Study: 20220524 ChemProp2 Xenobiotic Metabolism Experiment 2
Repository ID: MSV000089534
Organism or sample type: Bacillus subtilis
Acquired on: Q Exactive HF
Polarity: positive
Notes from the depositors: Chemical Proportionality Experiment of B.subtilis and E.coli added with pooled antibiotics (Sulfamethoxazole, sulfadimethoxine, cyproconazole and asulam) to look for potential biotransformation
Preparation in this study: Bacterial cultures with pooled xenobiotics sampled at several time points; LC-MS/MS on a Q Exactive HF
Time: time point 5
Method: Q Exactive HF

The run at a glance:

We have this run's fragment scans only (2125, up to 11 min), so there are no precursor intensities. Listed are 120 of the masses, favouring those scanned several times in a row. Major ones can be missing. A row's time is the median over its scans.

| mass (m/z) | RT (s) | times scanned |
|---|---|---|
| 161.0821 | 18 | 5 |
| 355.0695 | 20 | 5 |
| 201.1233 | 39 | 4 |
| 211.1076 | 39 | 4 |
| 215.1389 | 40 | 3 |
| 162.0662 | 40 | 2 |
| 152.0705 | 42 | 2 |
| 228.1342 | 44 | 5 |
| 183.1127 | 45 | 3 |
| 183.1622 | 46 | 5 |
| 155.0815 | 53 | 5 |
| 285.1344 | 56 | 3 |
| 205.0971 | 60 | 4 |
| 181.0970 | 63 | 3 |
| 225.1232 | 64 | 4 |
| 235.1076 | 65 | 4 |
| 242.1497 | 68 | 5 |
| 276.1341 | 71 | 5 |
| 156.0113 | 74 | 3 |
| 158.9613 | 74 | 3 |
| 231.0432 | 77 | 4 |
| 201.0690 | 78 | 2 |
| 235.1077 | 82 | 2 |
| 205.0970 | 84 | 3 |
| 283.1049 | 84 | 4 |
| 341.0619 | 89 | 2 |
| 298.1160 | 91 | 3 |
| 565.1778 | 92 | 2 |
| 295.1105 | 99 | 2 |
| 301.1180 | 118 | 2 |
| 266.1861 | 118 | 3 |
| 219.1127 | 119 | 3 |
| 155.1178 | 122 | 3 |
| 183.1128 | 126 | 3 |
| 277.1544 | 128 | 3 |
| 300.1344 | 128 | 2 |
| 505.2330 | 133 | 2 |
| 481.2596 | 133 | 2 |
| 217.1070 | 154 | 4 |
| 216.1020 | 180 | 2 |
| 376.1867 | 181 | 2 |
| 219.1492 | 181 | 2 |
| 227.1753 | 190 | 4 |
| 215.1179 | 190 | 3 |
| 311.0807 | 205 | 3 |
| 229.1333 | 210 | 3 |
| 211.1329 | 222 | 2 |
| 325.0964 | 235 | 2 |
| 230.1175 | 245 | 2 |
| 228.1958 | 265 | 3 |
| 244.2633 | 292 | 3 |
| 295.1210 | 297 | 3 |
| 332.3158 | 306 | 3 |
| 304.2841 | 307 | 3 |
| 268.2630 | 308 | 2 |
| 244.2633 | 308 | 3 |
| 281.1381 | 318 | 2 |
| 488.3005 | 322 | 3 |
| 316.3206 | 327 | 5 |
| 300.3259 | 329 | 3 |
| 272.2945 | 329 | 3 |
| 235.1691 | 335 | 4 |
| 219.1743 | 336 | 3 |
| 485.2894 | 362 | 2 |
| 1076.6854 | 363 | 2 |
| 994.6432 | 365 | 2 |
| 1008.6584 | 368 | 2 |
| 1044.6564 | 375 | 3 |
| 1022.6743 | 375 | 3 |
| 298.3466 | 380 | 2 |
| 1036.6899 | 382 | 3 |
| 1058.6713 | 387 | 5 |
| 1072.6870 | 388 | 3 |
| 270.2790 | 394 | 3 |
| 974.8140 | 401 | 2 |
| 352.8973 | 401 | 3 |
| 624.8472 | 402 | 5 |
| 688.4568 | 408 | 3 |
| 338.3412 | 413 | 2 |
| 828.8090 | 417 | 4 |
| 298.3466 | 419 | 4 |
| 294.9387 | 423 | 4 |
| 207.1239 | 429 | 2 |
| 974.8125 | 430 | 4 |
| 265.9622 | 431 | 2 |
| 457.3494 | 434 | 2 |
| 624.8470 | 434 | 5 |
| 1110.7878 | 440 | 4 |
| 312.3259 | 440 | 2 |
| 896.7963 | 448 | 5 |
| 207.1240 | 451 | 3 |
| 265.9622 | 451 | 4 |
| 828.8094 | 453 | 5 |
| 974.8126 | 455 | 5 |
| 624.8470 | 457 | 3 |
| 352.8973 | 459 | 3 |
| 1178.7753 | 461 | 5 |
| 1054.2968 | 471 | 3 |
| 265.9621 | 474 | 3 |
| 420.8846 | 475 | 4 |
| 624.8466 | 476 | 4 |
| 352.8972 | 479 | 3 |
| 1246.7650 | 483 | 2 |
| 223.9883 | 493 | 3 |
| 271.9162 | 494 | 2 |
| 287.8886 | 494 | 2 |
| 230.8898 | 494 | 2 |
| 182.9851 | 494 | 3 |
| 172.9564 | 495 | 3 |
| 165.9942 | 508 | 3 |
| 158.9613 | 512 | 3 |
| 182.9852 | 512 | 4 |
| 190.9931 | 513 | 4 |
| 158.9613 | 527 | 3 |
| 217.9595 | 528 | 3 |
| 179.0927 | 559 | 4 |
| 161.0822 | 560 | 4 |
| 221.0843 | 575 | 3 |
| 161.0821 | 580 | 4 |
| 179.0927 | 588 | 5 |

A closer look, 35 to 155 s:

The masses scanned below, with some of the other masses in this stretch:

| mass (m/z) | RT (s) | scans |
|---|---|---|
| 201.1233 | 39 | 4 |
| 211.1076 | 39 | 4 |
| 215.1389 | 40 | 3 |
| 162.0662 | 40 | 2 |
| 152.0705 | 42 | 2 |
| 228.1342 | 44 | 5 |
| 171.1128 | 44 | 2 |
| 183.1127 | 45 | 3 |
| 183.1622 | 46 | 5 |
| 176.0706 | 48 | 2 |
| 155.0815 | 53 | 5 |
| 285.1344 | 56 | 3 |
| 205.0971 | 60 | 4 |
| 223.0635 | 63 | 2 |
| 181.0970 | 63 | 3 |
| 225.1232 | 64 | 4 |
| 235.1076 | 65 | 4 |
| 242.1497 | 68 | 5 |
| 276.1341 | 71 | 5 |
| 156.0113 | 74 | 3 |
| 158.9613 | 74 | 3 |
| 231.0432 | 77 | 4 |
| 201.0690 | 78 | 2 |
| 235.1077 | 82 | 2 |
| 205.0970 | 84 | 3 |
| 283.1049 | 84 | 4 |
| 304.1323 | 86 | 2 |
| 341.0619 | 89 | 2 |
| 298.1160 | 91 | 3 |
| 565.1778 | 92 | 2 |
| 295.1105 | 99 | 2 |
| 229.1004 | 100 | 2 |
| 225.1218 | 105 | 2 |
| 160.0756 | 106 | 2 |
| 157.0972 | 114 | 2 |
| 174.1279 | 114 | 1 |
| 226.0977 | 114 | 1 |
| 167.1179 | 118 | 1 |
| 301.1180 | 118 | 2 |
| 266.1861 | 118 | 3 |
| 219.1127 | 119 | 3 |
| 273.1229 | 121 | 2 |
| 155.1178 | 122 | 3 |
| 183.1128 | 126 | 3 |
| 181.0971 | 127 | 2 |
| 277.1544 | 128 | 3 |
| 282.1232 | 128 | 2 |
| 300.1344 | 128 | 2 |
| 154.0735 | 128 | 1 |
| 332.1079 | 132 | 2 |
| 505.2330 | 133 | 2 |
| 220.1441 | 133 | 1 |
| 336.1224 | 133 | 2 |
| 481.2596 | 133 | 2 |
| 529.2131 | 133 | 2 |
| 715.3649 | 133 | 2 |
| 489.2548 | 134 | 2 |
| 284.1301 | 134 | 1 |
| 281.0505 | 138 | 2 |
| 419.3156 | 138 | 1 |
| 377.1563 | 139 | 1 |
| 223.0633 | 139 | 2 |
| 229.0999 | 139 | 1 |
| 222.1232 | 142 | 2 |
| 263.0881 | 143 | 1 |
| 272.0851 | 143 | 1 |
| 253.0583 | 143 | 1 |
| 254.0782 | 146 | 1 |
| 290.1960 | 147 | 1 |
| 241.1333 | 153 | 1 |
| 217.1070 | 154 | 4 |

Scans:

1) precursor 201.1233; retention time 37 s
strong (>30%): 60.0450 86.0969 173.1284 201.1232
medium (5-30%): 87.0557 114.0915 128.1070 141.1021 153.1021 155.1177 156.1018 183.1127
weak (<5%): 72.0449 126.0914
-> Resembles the [M+H]+ spectrum of Serylleucine (CC(C)CC(NC(=O)C(N)CO)C(=O)O, m/z 219.1339); the precursor differs by -H2O. That gives C9H17N2O3+. Treat the relationship as a lead only.
Peak assignments:
60.0450 C2H6NO+ (loss of C7H11NO2)
86.0969 C5H12N+ (loss of C4H5NO3)
87.0557 C3H7N2O+ (loss of C6H10O2)
114.0915 C6H12NO+ (loss of C3H5NO2)
126.0914 C7H12NO+ (loss of C2H5NO2)
128.1070 C7H14NO+ (loss of C2H3NO2)
155.1177 C8H15N2O+ (loss of CH2O2)
173.1284 C8H17N2O2+ (loss of CO)
183.1127 C9H15N2O2+ (loss of H2O)
201.1232 C9H17N2O3+ precursor

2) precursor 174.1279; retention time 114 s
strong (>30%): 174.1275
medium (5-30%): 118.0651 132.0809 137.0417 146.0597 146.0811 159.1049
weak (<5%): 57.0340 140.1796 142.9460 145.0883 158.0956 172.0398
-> Likely 2,2,4-Trimethyl-1,2-dihydroquinoline, CC1=CC(C)(C)Nc2ccccc21 (C12H15N, [M+H]+). A better scan would help confirm this. (p = 0.75).
Peak assignments:
118.0651 C8H8N+ (loss of C4H8)
132.0809 C9H10N+ (loss of C3H6)
145.0883 C10H11N+•
158.0956 C11H12N+ (loss of CH4)
159.1049 C11H13N+•
174.1275 C12H16N+ precursor
Candidates for C12H15N [M+H]+, with the chance of each:
0.75 2,2,4-Trimethyl-1,2-dihydroquinoline, CC1=CC(C)(C)Nc2ccccc21
0.25 something else

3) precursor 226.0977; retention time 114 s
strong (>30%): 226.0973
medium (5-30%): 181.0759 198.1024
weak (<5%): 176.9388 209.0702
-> C13H12N3O+; most likely C13H11N3O as [M+H]+. No structure assigned. (p = 0.90).
Peak assignments:
181.0759 C12H9N2+ (loss of CH3NO)
198.1024 C12H12N3+ (loss of CO)
209.0702 C13H9N2O+ (loss of NH3)
226.0973 C13H12N3O+ precursor
Candidates for C13H11N3O [M+H]+, with the chance of each:
0.06 5-(5-amino-2-pyridinyl)-1,3-dihydroindol-2-one, Nc1ccc(-c2ccc3c(c2)CC(=O)N3)nc1
0.04 6-(3-amino-4-pyridinyl)-1,3-dihydroindol-2-one, Nc1cnccc1-c1ccc2c(c1)NC(=O)C2
0.04 6-(2-amino-4-pyridinyl)-1,3-dihydroindol-2-one, Nc1cc(-c2ccc3c(c2)NC(=O)C3)ccn1
0.03 3,8-diamino-5H-phenanthridin-6-one, Nc1ccc2c(c1)[nH]c(=O)c1cc(N)ccc12
0.83 something else

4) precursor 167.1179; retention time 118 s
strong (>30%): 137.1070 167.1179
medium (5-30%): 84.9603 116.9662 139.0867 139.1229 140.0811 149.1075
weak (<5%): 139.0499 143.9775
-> C9H15N2O+; most likely C9H14N2O as [M+H]+. No structure assigned. (p = 0.72).
Peak assignments:
137.1070 C8H13N2+ (loss of CH2O)
139.0867 C7H11N2O+ (loss of C2H4)
139.1229 C8H15N2+ (loss of CO)
149.1075 C9H13N2+ (loss of H2O)
167.1179 C9H15N2O+ precursor

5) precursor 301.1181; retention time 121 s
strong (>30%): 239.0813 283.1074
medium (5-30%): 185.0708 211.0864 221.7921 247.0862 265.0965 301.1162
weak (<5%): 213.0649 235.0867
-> Tentatively 3,4,5-trihydroxy-1-(9H-pyrido[3,4-b]indol-1-yl)pentan-1-one, O=C(CC(O)C(O)CO)c1nccc2c1[nH]c1ccccc12 (C16H16N2O4, [M+H]+). (p = 0.64). Class: Harmala alkaloids.
Peak assignments:
185.0708 C11H9N2O+ (loss of C5H8O3)
211.0864 C13H11N2O+ (loss of C3H6O3)
235.0867 C15H11N2O+
239.0813 C14H11N2O2+ (loss of C2H6O2)
247.0862 C16H11N2O+ (loss of 3 H2O)
265.0965 C16H13N2O2+ (loss of 2 H2O)
283.1074 C16H15N2O3+ (loss of H2O)
301.1162 C16H17N2O4+ precursor
Candidates for C16H16N2O4 [M+H]+, with the chance of each:
0.64 3,4,5-trihydroxy-1-(9H-pyrido[3,4-b]indol-1-yl)pentan-1-one, O=C(CC(O)C(O)CO)c1nccc2c1[nH]c1ccccc12
0.03 3,4,5-trihydroxy-2-(9H-pyrido[3,4-b]indol-1-yl)pentanal, O=CC(c1nccc2c1[nH]c1ccccc12)C(O)C(O)CO
0.33 something else

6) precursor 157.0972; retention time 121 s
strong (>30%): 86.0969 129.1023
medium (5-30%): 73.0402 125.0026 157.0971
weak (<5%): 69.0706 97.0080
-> C7H13N2O2+; most likely C7H12N2O2 as [M+H]+. No structure assigned. (p = 0.73).
Peak assignments:
73.0402 C2H5N2O+ (loss of C5H8O)
86.0969 C5H12N+ (loss of C2HNO2)
129.1023 C6H13N2O+ (loss of CO)
157.0971 C7H13N2O2+ precursor
Candidates, with the chance of each:
0.14 5-isobutylhydantoin, CC(C)CC1NC(=O)NC1=O as [M+H]+
0.05 5-butan-2-ylimidazolidine-2,4-dione, CCC(C)C1NC(=O)NC1=O as [M+H]+
0.04 CC(C)CC(NC(N)=O)C(=O)O as [M+H-H2O]+
0.77 something else

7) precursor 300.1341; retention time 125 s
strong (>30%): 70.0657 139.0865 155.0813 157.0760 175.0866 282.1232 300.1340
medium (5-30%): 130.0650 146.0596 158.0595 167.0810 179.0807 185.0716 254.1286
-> [M+H]+ of C16H17N3O3; a weak lead is O=C1C2CC3(O)c4ccccc4NC3N2C(=O)C2CCCN12 or something close to it. (p = 0.53).
Peak assignments:
70.0657 C4H8N+
130.0650 C9H8N+ (loss of C7H10N2O3)
139.0865 C7H11N2O+ (loss of C9H7NO2)
146.0596 C9H8NO+ (loss of C7H10N2O2)
155.0813 C7H11N2O2+ (loss of C9H7NO)
157.0760 C10H9N2+ (loss of C6H9NO3)
158.0595 C10H8NO+ (loss of C6H10N2O2)
167.0810 C8H11N2O2+ (loss of C8H7NO)
175.0866 C10H11N2O+ (loss of C6H7NO2)
179.0807 C9H11N2O2+ (loss of C7H7NO)
185.0716 C11H9N2O+ (loss of C5H9NO2)
254.1286 C15H16N3O+ (loss of CH2O2)
282.1232 C16H16N3O2+ (loss of H2O)
300.1340 C16H18N3O3+ precursor

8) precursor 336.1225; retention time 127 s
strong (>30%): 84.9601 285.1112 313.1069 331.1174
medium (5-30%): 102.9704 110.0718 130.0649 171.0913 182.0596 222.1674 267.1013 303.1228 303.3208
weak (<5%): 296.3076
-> Probably not a sample metabolite as such: calcium adduct ion, CaC14H22N3O4+. (p = 0.66)

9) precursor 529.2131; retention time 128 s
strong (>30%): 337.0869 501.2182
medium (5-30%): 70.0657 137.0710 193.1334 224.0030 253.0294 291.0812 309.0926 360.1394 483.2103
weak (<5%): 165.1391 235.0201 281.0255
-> Neutral losses: CO to 501.2182. Low-mass fragments fit 137.0710 C7H9N2O+, 70.0657 C4H8N+. Often a marker: 70.0657 (proline immonium); isomers are possible. Ranked ion formulas (unconfirmed): C22H33N4O11+, score 0.12.

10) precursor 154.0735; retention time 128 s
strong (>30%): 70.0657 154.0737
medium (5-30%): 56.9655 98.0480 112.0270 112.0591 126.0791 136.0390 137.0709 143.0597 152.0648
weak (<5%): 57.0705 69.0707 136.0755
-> Low-mass fragments fit 137.0709 C7H9N2O+.

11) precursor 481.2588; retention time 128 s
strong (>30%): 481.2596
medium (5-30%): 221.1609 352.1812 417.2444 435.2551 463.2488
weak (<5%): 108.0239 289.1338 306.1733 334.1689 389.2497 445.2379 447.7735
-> Neutral losses: H2O to 463.2488, 2 H2O to 445.2379, CH2O2 to 435.2551, CH2O2 + H2O to 417.2444.

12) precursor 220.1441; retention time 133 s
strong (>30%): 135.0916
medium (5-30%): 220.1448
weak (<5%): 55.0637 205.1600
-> C12H18N3O+; most likely C12H17N3O as [M+H]+. No structure assigned. (p = 0.87).
Peak assignments:
135.0916 C8H11N2+ (loss of C4H7NO)
220.1448 C12H18N3O+ precursor

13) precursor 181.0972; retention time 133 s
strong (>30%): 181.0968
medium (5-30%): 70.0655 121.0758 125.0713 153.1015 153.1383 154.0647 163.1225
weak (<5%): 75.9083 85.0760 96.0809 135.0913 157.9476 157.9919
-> Tentative composition C9H13N2O2+. A better scan would help confirm this. (p = 0.89).
Peak assignments:
70.0655 C4H8N+ (loss of C5H5NO2)
85.0760 C4H9N2+ (loss of C5H4O2)
96.0809 C6H10N+ (loss of C3H3NO2)
121.0758 C7H9N2+ (loss of C2H4O2)
125.0713 C6H9N2O+ (loss of C3H4O)
135.0913 C8H11N2+ (loss of CH2O2)
153.1015 C8H13N2O+ (loss of CO)
181.0968 C9H13N2O2+ precursor

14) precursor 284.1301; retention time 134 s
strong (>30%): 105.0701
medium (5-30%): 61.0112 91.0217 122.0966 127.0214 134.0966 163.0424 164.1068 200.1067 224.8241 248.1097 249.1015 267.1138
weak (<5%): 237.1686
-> C14H22NO3S+; most likely C14H21NO3S as [M+H]+. No structure assigned. (p = 0.84).
Peak assignments:
61.0112 C2H5S+
91.0217 C3H7OS+ (loss of C11H15NO2)
105.0701 C8H9+ (loss of C6H13NO3S)
122.0966 C8H12N+ (loss of C6H10O3S)
127.0214 C6H7OS+ (loss of C8H15NO2)
134.0966 C9H12N+ (loss of C5H10O3S)
163.0424 C6H11O3S+ (loss of C8H11N)
164.1068 C10H14NO+ (loss of C4H8O2S)
200.1067 C13H14NO+
248.1097 C14H18NOS+ (loss of 2 H2O)

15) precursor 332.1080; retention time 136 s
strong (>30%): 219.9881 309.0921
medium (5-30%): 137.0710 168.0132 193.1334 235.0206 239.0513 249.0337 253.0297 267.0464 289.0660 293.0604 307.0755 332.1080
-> Low-mass fragments fit 137.0710 C7H9N2O+.

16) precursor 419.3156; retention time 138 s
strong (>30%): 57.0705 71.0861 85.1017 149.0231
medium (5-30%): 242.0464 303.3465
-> C26H43O4+; most likely C26H42O4 as [M+H]+. No structure assigned. (p = 0.98).
Peak assignments:
57.0705 C4H9+
71.0861 C5H11+
85.1017 C6H13+
149.0231 C8H5O3+

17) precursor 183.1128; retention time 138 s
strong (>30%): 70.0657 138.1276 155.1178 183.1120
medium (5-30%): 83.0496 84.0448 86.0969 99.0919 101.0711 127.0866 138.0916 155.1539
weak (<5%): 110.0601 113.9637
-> Tentative composition C9H15N2O2+. Possibly formed in the source. (p = 0.59).
Peak assignments:
70.0657 C4H8N+ (loss of C5H7NO2)
83.0496 C5H7O+ (loss of C4H8N2O)
84.0448 C4H6NO+ (loss of C5H9NO)
86.0969 C5H12N+ (loss of C4H3NO2)
99.0919 C5H11N2+ (loss of C4H4O2)
101.0711 C4H9N2O+ (loss of C5H6O)
110.0601 C6H8NO+ (loss of C3H7NO)
127.0866 C6H11N2O+ (loss of C3H4O)
138.0916 C8H12NO+ (loss of CH3NO)
155.1178 C8H15N2O+ (loss of CO)
183.1120 C9H15N2O2+ precursor

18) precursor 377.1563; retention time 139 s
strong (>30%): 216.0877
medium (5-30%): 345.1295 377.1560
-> Likely COC(=O)NC(CCc1c(C)nc2n(C)c3nc[nH]c3c(=O)n12)C(=O)OC (C16H20N6O5, [M+H]+). (p = 0.74).
Candidates for C16H20N6O5 [M+H]+, with the chance of each:
0.74 COC(=O)NC(CCc1c(C)nc2n(C)c3nc[nH]c3c(=O)n12)C(=O)OC
0.26 something else

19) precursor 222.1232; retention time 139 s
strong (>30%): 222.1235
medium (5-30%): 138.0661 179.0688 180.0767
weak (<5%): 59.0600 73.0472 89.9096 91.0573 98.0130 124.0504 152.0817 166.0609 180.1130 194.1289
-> Neutral losses: CO to 194.1289, C2H2O to 180.1130, C3H6 to 180.0767. Ranked ion formulas (unconfirmed): C11H16N3O2+, score 0.64. If C11H16N3O2+: fragments: 194.1289 C10H16N3O+, 180.1130 C9H14N3O+, 180.0767 C8H10N3O2+, 166.0609 C7H8N3O2+, 152.0817 C7H10N3O+, 138.0661 C6H8N3O+, 124.0504 C5H6N3O+, 59.0600 C2H7N2+.

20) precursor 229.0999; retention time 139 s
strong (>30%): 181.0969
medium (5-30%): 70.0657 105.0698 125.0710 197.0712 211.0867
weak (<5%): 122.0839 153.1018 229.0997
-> C10H17N2O2S+; most likely C10H16N2O2S as [M+H]+. No structure assigned. A better scan would help confirm this. (p = 0.79).
Peak assignments:
70.0657 C4H8N+ (loss of C6H9NO2S)
105.0698 C8H9+ (loss of C2H8N2O2S)
125.0710 C6H9N2O+ (loss of C4H8OS)
153.1018 C8H13N2O+ (loss of C2H4OS)
181.0969 C9H13N2O2+ (loss of CH4S)
229.0997 C10H17N2O2S+ precursor
Candidates for C10H16N2O2S [M+H]+, with the chance of each:
0.32 cyclo(methionylpropyl), CSCCC1NC(=O)C2CCCN2C1=O
0.68 something else

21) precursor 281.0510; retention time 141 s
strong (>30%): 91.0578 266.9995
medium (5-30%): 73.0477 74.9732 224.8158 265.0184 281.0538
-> Likely siloxane background ion. (p = 0.95)

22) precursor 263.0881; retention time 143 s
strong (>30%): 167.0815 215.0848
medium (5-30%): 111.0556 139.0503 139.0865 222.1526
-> [M+H]+ of C10H18N2O2S2; a weak lead is 3,6-bis(2-methylsulfanylethyl)piperazine-2,5-dione, CSCCC1NC(=O)C(CCSC)NC1=O or something close to it. (p = 0.68).
Peak assignments:
111.0556 C5H7N2O+ (loss of C5H12OS2)
139.0503 C6H7N2O2+
139.0865 C7H11N2O+ (loss of C3H8OS2)
167.0815 C8H11N2O2+
215.0848 C9H15N2O2S+ (loss of CH4S)

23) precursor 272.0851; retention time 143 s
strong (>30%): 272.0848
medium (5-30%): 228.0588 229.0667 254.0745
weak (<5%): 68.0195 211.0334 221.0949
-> C14H14N3OS+; most likely C14H13N3OS as [M+H]+. No structure assigned. (p = 0.81).
Peak assignments:
211.0334 C12H7N2S+ (loss of C2H7NO)
221.0949 C14H11N3+•
228.0588 C12H10N3S+ (loss of C2H4O)
229.0667 C12H11N3S+•
254.0745 C14H12N3S+ (loss of H2O)
272.0848 C14H14N3OS+ precursor

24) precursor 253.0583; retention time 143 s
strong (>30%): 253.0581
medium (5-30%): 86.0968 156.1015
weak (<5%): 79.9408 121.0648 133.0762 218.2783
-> Composition C12H10N2NaO3+; not identified further. Another ion of the same compound would help confirm this.

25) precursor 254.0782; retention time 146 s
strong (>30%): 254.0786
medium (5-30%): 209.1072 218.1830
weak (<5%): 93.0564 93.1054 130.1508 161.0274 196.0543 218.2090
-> Tentative composition C13H13NNaO3+. Another ion of the same compound would help confirm this.

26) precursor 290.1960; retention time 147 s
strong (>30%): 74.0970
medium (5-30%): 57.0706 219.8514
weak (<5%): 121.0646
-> Composition C14H28NO5+; not identified further. A better scan would help confirm this. (p = 0.94).
Peak assignments:
57.0706 C4H9+
74.0970 C4H12N+

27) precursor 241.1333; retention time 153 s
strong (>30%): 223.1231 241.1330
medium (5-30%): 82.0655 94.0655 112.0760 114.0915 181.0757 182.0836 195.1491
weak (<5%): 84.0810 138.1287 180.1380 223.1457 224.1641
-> C15H17N2O+; most likely C15H16N2O as [M+H]+. No structure assigned. (p = 0.85).
Peak assignments:
82.0655 C5H8N+ (loss of C10H9NO)
84.0810 C5H10N+ (loss of C10H7NO)
94.0655 C6H8N+ (loss of C9H9NO)
112.0760 C6H10NO+ (loss of C9H7N)
114.0915 C6H12NO+ (loss of C9H5N)
181.0757 C12H9N2+ (loss of C3H8O)
182.0836 C12H10N2+•
223.1231 C15H15N2+ (loss of H2O)
241.1330 C15H17N2O+ precursor
Candidates for C15H16N2O [M+H]+, with the chance of each:
0.22 4-(9H-pyrido[3,4-b]indol-1-yl)butan-1-ol, OCCCCc1nccc2c1[nH]c1ccccc12
0.03 CC(O)CCc1nccc2c1[nH]c1ccccc12 (in silico)
0.03 2-methyl-3-(9H-pyrido[3,4-b]indol-1-yl)propan-1-ol, CC(CO)Cc1nccc2c1[nH]c1ccccc12
0.72 something else

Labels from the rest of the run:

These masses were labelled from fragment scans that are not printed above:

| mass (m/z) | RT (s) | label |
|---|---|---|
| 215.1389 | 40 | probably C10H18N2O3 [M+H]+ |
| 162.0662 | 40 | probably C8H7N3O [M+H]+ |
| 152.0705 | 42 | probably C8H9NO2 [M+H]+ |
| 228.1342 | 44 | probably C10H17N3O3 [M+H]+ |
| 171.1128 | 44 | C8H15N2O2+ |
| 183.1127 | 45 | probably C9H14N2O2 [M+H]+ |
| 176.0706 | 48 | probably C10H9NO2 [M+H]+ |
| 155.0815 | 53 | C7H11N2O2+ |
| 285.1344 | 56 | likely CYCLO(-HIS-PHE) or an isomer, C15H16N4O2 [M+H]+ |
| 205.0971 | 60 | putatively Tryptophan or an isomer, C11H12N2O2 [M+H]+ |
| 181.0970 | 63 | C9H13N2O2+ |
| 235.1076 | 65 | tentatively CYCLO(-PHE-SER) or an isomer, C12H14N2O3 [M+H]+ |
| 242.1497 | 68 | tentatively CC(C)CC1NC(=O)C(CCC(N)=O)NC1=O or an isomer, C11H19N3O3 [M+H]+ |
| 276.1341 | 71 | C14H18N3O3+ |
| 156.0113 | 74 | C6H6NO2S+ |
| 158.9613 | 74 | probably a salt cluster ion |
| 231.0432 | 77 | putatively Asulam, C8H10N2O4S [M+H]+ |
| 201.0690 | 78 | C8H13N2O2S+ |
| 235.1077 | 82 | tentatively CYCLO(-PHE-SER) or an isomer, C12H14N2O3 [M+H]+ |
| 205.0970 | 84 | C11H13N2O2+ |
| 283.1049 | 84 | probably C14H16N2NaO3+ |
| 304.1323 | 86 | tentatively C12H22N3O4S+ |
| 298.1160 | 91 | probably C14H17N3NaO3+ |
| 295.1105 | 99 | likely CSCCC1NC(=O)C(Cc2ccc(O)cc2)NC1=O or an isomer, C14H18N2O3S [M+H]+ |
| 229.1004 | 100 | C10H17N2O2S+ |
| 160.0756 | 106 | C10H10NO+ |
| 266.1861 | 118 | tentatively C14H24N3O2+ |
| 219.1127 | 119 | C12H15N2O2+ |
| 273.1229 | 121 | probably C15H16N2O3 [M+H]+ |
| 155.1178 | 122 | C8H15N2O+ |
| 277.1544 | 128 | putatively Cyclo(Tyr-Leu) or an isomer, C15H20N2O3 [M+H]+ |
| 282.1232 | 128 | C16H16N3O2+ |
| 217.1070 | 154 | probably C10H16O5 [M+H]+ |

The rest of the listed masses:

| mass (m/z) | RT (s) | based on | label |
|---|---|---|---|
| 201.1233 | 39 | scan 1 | C9H17N2O3+ |
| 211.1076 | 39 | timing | probably [M+H-NH3]+ of the molecule that gives 228.1342 (C10H17N3O3) |
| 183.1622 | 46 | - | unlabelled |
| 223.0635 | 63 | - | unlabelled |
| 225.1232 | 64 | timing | probably [M+H-NH3]+ of the molecule that gives 242.1497 (tentatively CC(C)CC1NC(=O)C(CCC(N)=O)NC1=O or an isomer) |
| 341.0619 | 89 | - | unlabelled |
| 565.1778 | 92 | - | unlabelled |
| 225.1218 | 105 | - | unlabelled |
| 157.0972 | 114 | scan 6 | probably C7H12N2O2 [M+H]+ |
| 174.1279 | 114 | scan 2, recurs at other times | likely 2,2,4-Trimethyl-1,2-dihydroquinoline, C12H15N [M+H]+, usually a lab contaminant (perhaps background, or a peak's tail) |
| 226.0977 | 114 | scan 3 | probably C13H11N3O [M+H]+ |
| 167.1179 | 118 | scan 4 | probably C9H14N2O [M+H]+ |
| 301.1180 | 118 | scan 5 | tentatively 3,4,5-trihydroxy-1-(9H-pyrido[3,4-b]indol-1-yl)pentan-1-one, C16H16N2O4 [M+H]+ |
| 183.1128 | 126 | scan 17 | tentatively C9H15N2O2+ |
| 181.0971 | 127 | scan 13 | tentatively C9H13N2O2+ |
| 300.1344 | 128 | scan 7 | tentatively O=C1C2CC3(O)c4ccccc4NC3N2C(=O)C2CCCN12 or an isomer, C16H17N3O3 [M+H]+ |
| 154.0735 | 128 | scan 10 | unlabelled |
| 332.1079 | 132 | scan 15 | unlabelled |
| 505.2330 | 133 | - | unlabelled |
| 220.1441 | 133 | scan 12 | probably C12H17N3O [M+H]+ |
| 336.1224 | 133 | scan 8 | probably a calcium adduct ion |
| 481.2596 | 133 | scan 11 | unlabelled |
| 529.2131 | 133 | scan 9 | unlabelled |
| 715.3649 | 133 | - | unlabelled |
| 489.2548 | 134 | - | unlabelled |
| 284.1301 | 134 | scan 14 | probably C14H21NO3S [M+H]+ |
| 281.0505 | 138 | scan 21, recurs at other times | probably a siloxane background ion (perhaps background, or a peak's tail) |
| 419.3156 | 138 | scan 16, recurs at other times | probably C26H42O4 [M+H]+ (perhaps background, or a peak's tail) |
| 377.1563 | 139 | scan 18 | likely COC(=O)NC(CCc1c(C)nc2n(C)c3nc[nH]c3c(=O)n12)C(=O)OC, C16H20N6O5 [M+H]+ |
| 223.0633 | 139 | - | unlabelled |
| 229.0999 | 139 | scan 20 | probably C10H16N2O2S [M+H]+ |
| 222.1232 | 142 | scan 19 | unlabelled |
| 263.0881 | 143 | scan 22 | tentatively 3,6-bis(2-methylsulfanylethyl)piperazine-2,5-dione or an isomer, C10H18N2O2S2 [M+H]+ |
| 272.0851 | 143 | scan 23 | probably C14H13N3OS [M+H]+ |
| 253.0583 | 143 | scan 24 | probably C12H10N2NaO3+ |
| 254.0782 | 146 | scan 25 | tentatively C13H13NNaO3+ |
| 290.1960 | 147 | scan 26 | probably C14H28NO5+ |
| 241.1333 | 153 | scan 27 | probably C15H16N2O [M+H]+ |

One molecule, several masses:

- At 44 s, 2 masses probably come from one molecule, C10H17N3O3: 228.1342 [M+H]+ and 211.1076 [M+H-NH3]+.
- At 68 s, 2 masses probably come from one molecule, tentatively CC(C)CC1NC(=O)C(CCC(N)=O)NC1=O or an isomer (C11H19N3O3): 242.1497 [M+H]+ and 225.1232 [M+H-NH3]+.